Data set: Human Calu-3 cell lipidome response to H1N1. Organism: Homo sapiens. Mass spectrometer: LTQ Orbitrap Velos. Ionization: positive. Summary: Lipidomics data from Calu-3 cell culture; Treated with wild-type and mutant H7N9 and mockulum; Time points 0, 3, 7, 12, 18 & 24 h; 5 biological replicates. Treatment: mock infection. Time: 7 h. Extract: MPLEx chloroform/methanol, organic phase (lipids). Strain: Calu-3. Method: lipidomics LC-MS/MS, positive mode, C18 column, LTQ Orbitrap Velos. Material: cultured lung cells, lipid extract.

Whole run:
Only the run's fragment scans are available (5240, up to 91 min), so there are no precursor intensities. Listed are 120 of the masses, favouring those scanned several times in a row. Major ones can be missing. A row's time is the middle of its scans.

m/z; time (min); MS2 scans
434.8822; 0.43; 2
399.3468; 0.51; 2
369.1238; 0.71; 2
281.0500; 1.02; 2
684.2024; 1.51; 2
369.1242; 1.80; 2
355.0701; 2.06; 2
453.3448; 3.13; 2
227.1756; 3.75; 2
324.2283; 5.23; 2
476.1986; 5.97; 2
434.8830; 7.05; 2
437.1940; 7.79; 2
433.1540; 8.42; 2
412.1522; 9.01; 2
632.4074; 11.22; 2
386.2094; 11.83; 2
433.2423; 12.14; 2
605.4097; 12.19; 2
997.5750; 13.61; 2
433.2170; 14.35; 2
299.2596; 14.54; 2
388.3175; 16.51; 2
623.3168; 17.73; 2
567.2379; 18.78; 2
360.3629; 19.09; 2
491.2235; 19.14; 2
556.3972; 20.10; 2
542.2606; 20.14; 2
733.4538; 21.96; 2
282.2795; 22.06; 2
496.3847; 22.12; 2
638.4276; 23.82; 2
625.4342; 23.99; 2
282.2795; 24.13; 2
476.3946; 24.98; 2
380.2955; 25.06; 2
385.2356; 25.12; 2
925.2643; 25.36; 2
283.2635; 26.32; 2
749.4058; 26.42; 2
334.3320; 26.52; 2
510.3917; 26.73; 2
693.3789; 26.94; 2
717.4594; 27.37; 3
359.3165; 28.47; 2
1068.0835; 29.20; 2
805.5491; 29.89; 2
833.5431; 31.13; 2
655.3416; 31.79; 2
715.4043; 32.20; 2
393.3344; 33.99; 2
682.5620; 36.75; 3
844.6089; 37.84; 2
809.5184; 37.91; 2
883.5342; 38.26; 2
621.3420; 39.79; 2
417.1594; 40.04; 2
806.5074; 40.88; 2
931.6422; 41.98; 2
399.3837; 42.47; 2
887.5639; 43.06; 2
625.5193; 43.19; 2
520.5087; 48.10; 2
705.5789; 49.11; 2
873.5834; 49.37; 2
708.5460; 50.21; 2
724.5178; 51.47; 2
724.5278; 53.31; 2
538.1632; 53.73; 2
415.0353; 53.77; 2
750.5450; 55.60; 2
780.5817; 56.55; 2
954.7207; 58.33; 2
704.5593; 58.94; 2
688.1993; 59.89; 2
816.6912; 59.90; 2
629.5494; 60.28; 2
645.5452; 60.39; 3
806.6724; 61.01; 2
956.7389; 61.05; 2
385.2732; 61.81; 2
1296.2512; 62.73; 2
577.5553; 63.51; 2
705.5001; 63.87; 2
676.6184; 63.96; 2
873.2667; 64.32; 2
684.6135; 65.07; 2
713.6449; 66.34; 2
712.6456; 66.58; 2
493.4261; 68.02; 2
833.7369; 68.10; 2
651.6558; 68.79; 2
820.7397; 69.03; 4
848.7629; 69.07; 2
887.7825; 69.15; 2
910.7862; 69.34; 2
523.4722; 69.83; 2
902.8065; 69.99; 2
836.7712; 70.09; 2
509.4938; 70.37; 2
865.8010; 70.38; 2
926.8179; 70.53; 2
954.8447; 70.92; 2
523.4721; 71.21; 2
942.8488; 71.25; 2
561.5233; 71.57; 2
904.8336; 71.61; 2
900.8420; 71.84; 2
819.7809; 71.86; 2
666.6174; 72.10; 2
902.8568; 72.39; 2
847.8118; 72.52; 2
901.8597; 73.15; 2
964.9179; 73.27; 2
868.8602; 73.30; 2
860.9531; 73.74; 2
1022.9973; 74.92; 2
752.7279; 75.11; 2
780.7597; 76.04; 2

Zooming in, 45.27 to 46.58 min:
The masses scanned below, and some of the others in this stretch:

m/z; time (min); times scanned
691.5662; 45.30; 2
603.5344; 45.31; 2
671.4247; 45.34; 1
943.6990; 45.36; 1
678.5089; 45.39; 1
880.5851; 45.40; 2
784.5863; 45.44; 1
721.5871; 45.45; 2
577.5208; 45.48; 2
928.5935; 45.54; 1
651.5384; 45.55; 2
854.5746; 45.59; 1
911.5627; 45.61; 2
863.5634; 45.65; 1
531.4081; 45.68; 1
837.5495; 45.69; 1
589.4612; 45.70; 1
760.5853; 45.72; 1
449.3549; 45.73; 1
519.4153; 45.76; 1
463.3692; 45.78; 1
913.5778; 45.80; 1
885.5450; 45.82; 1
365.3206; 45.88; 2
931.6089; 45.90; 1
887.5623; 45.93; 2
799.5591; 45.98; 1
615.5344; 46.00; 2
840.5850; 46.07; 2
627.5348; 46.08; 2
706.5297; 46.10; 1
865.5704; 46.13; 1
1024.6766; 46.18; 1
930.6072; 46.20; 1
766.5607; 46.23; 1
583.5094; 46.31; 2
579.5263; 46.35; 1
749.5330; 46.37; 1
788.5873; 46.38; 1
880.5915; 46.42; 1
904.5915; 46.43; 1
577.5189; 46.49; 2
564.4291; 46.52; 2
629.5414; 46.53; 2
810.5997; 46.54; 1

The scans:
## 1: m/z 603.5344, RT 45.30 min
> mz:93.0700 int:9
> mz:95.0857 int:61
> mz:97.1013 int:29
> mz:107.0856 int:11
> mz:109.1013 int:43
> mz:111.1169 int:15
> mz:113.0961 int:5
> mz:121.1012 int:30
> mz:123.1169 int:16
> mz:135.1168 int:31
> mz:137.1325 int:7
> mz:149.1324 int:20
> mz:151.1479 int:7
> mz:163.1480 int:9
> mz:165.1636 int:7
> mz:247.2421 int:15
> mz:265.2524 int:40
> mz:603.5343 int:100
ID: Likely formula C39H72O5 ([M+H-H2O]+, ion C39H71O4+). Confidence 0.96. Class: Glycerolipids.
Peaks: 603.5343: C39H71O4+ precursor | 265.2524: C18H33O+ | 247.2421: C18H31+ | 165.1636: C12H21+ | 163.1480: C12H19+ | 151.1479: C11H19+ | 149.1324: C11H17+ | 137.1325: C10H17+ | 135.1168: C10H15+ | 123.1169: C9H15+ | 121.1012: C9H13+ | 113.0961: C7H13O+ | 111.1169: C8H15+ | 109.1013: C8H13+ | 107.0856: C8H11+ | 97.1013: C7H13+ | 95.0857: C7H11+ | 93.0700: C7H9+

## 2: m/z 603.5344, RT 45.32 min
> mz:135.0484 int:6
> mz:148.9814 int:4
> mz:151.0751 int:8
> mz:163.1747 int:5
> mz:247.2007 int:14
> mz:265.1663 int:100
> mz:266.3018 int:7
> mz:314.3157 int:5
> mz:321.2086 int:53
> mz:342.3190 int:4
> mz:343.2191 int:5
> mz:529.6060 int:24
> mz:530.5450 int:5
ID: The ion is C39H71O4+. This scan alone may not settle the call.

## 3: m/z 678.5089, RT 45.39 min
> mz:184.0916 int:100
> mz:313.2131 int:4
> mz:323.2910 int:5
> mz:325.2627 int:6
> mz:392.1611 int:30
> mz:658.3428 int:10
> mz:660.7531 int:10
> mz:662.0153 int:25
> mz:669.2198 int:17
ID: Best ion formula, uncertain: C36H73NO8P+. This scan alone may not settle the call. Much of the strong signal is not assigned to this ion.

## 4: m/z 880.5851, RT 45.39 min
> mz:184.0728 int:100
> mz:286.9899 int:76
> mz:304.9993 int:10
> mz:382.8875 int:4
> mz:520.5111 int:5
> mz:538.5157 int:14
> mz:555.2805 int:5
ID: Fragments are those of a phosphatidylcholine. Mass fits PC 44:11, C52H82NO8P, as [M+H]+.
Peaks: 520.5111: C34H66NO2+ | 184.0728: C5H15NO4P+

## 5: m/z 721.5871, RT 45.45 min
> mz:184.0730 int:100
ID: Likely formula C39H81N2O7P ([M+H]+, ion C39H82N2O7P+). Confidence 0.85.
Peaks: 184.0730: C5H15NO4P+

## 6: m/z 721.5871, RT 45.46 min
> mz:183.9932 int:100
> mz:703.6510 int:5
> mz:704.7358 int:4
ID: Best ion formula, uncertain: C39H82N2O7P+. This scan alone may not settle the call.

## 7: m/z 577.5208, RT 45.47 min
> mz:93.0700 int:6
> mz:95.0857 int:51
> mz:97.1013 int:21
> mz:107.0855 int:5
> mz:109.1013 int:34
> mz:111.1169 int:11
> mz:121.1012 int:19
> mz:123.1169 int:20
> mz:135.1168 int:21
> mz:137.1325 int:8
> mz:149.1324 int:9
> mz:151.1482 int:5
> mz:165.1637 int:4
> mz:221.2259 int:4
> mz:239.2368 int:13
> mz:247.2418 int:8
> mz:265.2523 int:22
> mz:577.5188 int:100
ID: The ion is C37H69O4+. Confidence 1.00.
Peaks: 577.5188: C37H69O4+ precursor | 265.2523: C18H33O+ | 247.2418: C18H31+ | 239.2368: C16H31O+ | 221.2259: C16H29+ | 165.1637: C12H21+ | 151.1482: C11H19+ | 149.1324: C11H17+ | 137.1325: C10H17+ | 135.1168: C10H15+ | 123.1169: C9H15+ | 121.1012: C9H13+ | 111.1169: C8H15+ | 109.1013: C8H13+ | 107.0855: C8H11+ | 97.1013: C7H13+ | 95.0857: C7H11+ | 93.0700: C7H9+

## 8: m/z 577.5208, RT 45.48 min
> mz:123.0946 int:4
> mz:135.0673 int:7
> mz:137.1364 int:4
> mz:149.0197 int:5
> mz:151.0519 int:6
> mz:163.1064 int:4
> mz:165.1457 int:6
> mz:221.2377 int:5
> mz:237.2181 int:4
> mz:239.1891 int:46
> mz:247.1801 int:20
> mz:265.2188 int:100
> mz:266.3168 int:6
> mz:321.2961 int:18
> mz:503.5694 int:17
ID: The ion is C37H69O4+. This scan alone may not settle the call.

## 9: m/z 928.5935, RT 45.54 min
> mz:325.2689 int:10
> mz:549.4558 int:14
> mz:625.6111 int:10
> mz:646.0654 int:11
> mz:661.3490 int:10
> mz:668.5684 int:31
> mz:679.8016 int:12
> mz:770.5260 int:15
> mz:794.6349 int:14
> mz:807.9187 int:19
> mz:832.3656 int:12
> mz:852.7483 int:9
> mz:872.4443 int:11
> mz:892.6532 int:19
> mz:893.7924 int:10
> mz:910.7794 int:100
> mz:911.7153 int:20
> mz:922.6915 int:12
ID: Best ion formula, uncertain: C49H87NO13P+. This scan alone may not settle the call. Much of the strong signal is not assigned to this ion.

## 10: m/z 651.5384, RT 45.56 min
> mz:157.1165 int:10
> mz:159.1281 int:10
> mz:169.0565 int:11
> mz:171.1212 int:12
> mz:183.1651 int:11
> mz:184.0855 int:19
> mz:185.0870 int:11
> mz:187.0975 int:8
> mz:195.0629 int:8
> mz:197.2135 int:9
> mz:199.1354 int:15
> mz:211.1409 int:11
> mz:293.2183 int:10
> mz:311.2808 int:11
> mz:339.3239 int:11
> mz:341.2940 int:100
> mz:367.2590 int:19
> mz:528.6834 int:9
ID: The ion is C43H71O4+. This scan alone may not settle the call. Much of the strong signal is not assigned to this ion.

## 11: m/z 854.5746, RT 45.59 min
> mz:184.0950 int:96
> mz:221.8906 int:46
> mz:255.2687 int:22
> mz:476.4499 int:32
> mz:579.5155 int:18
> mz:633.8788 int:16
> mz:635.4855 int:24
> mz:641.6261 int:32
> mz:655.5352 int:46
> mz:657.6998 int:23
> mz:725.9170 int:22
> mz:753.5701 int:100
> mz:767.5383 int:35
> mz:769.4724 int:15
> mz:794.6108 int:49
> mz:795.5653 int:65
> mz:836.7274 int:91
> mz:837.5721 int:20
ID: Best ion formula, uncertain: C43H85NO13P+. Another ion of the same compound would help confirm this.

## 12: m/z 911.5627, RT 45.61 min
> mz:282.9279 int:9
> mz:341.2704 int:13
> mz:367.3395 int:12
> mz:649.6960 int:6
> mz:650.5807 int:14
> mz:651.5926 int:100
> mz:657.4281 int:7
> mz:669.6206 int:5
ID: Likely formula C49H83O13P ([M+H]+, ion C49H84O13P+). This scan alone may not settle the call. Confidence 0.75.
Peaks: 669.6206: C45H81O3+ | 657.4281: C39H62O6P+ | 651.5926: C41H79O5+ | 650.5807: C48H74+•

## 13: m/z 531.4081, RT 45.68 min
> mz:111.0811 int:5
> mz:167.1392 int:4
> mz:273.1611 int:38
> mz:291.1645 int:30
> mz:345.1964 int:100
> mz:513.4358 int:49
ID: Best ion formula, uncertain: C30H59O5S+. This scan alone may not settle the call. Much of the strong signal is not assigned to this ion.

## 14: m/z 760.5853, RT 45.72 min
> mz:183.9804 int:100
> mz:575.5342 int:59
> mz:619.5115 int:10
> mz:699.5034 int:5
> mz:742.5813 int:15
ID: Best ion formula, uncertain: C42H83NO8P+. This scan alone may not settle the call.

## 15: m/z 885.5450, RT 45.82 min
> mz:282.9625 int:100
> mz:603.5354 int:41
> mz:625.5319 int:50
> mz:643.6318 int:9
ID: Best ion formula, uncertain: C47H82O13P+. Another ion of the same compound would help confirm this.

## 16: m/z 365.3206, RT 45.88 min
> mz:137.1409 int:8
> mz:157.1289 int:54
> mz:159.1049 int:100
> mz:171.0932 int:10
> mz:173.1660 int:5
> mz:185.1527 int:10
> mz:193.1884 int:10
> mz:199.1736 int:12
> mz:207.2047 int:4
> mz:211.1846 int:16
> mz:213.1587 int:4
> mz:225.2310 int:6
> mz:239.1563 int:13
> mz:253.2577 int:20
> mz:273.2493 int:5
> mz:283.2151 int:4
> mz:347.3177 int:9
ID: Best ion formula, uncertain: C27H41+. This scan alone may not settle the call.

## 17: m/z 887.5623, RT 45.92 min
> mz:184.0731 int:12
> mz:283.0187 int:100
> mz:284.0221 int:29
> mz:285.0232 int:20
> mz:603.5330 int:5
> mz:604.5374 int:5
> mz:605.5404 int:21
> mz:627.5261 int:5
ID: Likely formula C45H85O13P ([M+Na]+, ion C45H85NaO13P+). This scan alone may not settle the call. Confidence 0.77.
Peaks: 283.0187: C6H13NaO9P+

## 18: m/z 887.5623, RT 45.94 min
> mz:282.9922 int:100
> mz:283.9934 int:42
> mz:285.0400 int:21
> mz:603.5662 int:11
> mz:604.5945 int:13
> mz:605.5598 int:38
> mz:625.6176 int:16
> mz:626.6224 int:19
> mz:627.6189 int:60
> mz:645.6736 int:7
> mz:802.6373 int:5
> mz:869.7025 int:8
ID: Best ion formula, uncertain: C45H85NaO13P+. Confidence 0.55.
Peaks: 604.5945: C44H76+• | 603.5662: C38H76NaO3+ | 285.0400: C15H9O6+

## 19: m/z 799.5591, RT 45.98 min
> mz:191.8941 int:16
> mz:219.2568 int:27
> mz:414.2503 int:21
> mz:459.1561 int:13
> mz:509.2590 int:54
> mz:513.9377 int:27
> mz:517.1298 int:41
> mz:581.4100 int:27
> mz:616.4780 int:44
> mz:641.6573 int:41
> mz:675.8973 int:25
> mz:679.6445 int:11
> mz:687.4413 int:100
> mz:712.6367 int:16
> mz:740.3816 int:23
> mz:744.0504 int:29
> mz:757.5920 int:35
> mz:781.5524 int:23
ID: Best ion formula, uncertain: C43H80N2O9P+. Another ion of the same compound would help confirm this.

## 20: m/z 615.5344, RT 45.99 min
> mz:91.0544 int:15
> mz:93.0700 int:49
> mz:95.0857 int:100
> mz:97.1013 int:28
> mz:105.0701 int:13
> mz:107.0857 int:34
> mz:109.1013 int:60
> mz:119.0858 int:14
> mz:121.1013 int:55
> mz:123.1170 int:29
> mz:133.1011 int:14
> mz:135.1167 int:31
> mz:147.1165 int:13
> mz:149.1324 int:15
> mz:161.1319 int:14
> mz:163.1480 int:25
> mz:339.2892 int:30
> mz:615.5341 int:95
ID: Likely formula C40H72O5 ([M+H-H2O]+, ion C40H71O4+). Confidence 0.86.
Peaks: 615.5341: C40H71O4+ precursor | 339.2892: C21H39O3+ | 163.1480: C12H19+ | 161.1319: C12H17+ | 149.1324: C11H17+ | 147.1165: C11H15+ | 135.1167: C10H15+ | 133.1011: C10H13+ | 123.1170: C9H15+ | 121.1013: C9H13+ | 119.0858: C9H11+ | 109.1013: C8H13+ | 107.0857: C8H11+ | 105.0701: C8H9+ | 97.1013: C7H13+ | 95.0857: C7H11+ | 93.0700: C7H9+ | 91.0544: C7H7+

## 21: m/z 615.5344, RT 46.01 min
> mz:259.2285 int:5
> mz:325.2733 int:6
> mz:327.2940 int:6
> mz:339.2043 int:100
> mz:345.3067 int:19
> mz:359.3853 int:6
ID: The ion is C40H71O4+. This scan alone may not settle the call. Much of the strong signal is not assigned to this ion.

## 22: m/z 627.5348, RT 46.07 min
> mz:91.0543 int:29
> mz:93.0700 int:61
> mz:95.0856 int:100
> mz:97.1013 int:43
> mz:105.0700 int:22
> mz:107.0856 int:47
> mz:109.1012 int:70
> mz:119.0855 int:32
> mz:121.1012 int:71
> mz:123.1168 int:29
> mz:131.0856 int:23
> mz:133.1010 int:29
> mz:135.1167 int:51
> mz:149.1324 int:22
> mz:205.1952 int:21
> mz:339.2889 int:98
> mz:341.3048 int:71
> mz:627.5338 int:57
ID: Best ion formula, uncertain: C41H71O4+.
Peaks: 627.5338: C41H71O4+ precursor | 341.3048: C21H41O3+ | 339.2889: C21H39O3+ | 205.1952: C15H25+ | 149.1324: C11H17+ | 135.1167: C10H15+ | 133.1010: C10H13+ | 131.0856: C10H11+ | 123.1168: C9H15+ | 121.1012: C9H13+ | 119.0855: C9H11+ | 109.1012: C8H13+ | 107.0856: C8H11+ | 105.0700: C8H9+ | 97.1013: C7H13+ | 95.0856: C7H11+ | 93.0700: C7H9+ | 91.0543: C7H7+

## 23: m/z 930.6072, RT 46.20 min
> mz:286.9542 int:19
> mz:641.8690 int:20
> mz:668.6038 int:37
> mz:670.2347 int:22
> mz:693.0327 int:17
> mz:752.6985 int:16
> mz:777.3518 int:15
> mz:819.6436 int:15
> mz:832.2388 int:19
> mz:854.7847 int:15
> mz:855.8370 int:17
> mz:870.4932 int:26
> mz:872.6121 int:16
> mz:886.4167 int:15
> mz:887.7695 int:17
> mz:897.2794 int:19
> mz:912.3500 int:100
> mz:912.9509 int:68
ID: Best ion formula, uncertain: C49H89NO13P+.

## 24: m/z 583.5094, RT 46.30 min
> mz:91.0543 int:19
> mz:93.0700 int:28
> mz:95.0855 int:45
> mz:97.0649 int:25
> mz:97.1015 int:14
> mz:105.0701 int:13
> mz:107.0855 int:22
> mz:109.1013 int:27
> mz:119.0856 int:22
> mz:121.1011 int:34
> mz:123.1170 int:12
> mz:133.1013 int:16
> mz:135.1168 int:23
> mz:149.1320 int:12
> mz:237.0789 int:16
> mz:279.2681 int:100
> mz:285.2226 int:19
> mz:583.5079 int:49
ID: Best ion formula, uncertain: C39H67O3+. Confidence 0.51.
Peaks: 583.5079: C39H67O3+ precursor | 279.2681: C19H35O+ | 149.1320: C11H17+ | 135.1168: C10H15+ | 133.1013: C10H13+ | 123.1170: C9H15+ | 121.1011: C9H13+ | 119.0856: C9H11+ | 109.1013: C8H13+ | 107.0855: C8H11+ | 105.0701: C8H9+ | 97.1015: C7H13+ | 97.0649: C6H9O+ | 95.0855: C7H11+ | 93.0700: C7H9+ | 91.0543: C7H7+

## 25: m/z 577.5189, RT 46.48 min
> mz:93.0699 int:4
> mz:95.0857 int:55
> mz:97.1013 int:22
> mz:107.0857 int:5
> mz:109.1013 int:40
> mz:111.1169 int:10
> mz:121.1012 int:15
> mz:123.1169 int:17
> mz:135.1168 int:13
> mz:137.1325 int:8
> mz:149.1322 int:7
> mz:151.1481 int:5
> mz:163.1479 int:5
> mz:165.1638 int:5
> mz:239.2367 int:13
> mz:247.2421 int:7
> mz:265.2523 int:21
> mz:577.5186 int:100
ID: The ion is C37H69O4+. Confidence 1.00.
Peaks: 577.5186: C37H69O4+ precursor | 265.2523: C18H33O+ | 247.2421: C18H31+ | 239.2367: C16H31O+ | 165.1638: C12H21+ | 163.1479: C12H19+ | 151.1481: C11H19+ | 149.1322: C11H17+ | 137.1325: C10H17+ | 135.1168: C10H15+ | 123.1169: C9H15+ | 121.1012: C9H13+ | 111.1169: C8H15+ | 109.1013: C8H13+ | 107.0857: C8H11+ | 97.1013: C7H13+ | 95.0857: C7H11+ | 93.0699: C7H9+

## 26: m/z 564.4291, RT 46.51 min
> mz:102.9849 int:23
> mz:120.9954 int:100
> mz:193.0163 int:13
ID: Likely formula C30H58O6S ([M+NH4]+, ion C30H62NO6S+). Confidence 0.83.
Candidates for C30H58O6S [M+NH4]+, with the chance of each: Propanoic acid, 3,3'-sulfonylbis-, didodecyl ester, CCCCCCCCCCCCOC(=O)CCS(=O)(=O)CCC(=O)OCCCCCCCCCCCC: 0.46 | something else: 0.54
Peaks: 193.0163: C6H9O5S+ | 120.9954: C3H5O3S+ | 102.9849: C3H3O2S+

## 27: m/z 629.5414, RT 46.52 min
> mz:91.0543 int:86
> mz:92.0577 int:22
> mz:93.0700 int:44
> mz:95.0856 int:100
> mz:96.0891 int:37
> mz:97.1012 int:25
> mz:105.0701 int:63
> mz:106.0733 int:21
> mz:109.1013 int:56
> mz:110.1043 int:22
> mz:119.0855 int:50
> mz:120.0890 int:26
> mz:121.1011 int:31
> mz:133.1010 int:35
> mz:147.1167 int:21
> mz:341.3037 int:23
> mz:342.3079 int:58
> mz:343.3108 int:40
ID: By mass alone: 147.1167 C11H15+, 133.1010 C10H13+, 121.1011 C9H13+, 119.0855 C9H11+, 109.1013 C8H13+, 105.0701 C8H9+, 97.1012 C7H13+, 95.0856 C7H11+, 93.0700 C7H9+, 91.0543 C7H7+. Commonly read as 91.0543 (benzyl or tropylium), though other structures fit. Formula: undetermined. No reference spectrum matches.

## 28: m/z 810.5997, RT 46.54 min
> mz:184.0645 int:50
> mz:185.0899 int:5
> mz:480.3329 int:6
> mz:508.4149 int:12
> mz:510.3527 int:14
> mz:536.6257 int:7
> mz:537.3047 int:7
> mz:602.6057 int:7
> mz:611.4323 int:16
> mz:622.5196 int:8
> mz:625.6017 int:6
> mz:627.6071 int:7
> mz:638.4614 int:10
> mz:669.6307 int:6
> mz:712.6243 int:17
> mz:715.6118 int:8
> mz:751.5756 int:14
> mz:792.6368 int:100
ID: Best ion formula, uncertain: C46H85NO8P+.

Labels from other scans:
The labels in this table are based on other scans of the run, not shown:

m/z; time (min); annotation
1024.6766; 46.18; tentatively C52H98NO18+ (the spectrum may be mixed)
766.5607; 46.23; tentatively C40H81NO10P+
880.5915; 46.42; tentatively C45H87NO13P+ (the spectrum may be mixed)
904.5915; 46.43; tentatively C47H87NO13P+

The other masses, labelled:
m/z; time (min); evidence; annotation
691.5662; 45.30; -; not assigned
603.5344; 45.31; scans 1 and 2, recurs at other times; probably C39H72O5 [M+H-H2O]+ (perhaps background, or a peak's tail)
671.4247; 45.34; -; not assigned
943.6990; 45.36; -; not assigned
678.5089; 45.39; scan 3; tentatively C36H73NO8P+ (the spectrum may be mixed)
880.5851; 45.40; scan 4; PC 44:11, C52H82NO8P [M+H]+
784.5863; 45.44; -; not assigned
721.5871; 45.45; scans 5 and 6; probably C39H81N2O7P [M+H]+
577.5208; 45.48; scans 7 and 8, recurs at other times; C37H69O4+ (perhaps background, or a peak's tail)
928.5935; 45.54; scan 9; tentatively C49H87NO13P+ (the spectrum may be mixed)
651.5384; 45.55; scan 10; probably C43H71O4+ (the spectrum may be mixed)
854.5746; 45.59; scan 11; tentatively C43H85NO13P+
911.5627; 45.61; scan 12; probably C49H83O13P [M+H]+
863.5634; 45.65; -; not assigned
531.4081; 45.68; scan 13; tentatively C30H59O5S+ (the spectrum may be mixed)
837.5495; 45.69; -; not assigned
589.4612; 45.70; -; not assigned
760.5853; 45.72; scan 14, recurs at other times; tentatively C42H83NO8P+ (perhaps background, or a peak's tail)
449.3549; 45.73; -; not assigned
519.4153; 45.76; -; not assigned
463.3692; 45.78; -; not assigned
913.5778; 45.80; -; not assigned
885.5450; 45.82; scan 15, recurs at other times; tentatively C47H82O13P+ (perhaps background, or a peak's tail)
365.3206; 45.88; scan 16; tentatively C27H41+
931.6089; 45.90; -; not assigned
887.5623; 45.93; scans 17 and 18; probably C45H85O13P [M+Na]+
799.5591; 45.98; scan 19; tentatively C43H80N2O9P+
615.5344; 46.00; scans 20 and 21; probably C40H72O5 [M+H-H2O]+
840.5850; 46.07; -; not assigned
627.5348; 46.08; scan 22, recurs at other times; tentatively C41H71O4+ (perhaps background, or a peak's tail)
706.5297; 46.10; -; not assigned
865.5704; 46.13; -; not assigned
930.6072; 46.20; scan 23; tentatively C49H89NO13P+
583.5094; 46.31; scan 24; tentatively C39H67O3+
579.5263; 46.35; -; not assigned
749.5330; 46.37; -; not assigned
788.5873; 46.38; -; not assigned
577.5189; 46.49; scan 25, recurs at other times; C37H69O4+ (perhaps background, or a peak's tail)
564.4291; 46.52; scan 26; probably C30H58O6S [M+NH4]+
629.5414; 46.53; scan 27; not assigned
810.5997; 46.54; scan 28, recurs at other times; tentatively C46H85NO8P+ (perhaps background, or a peak's tail)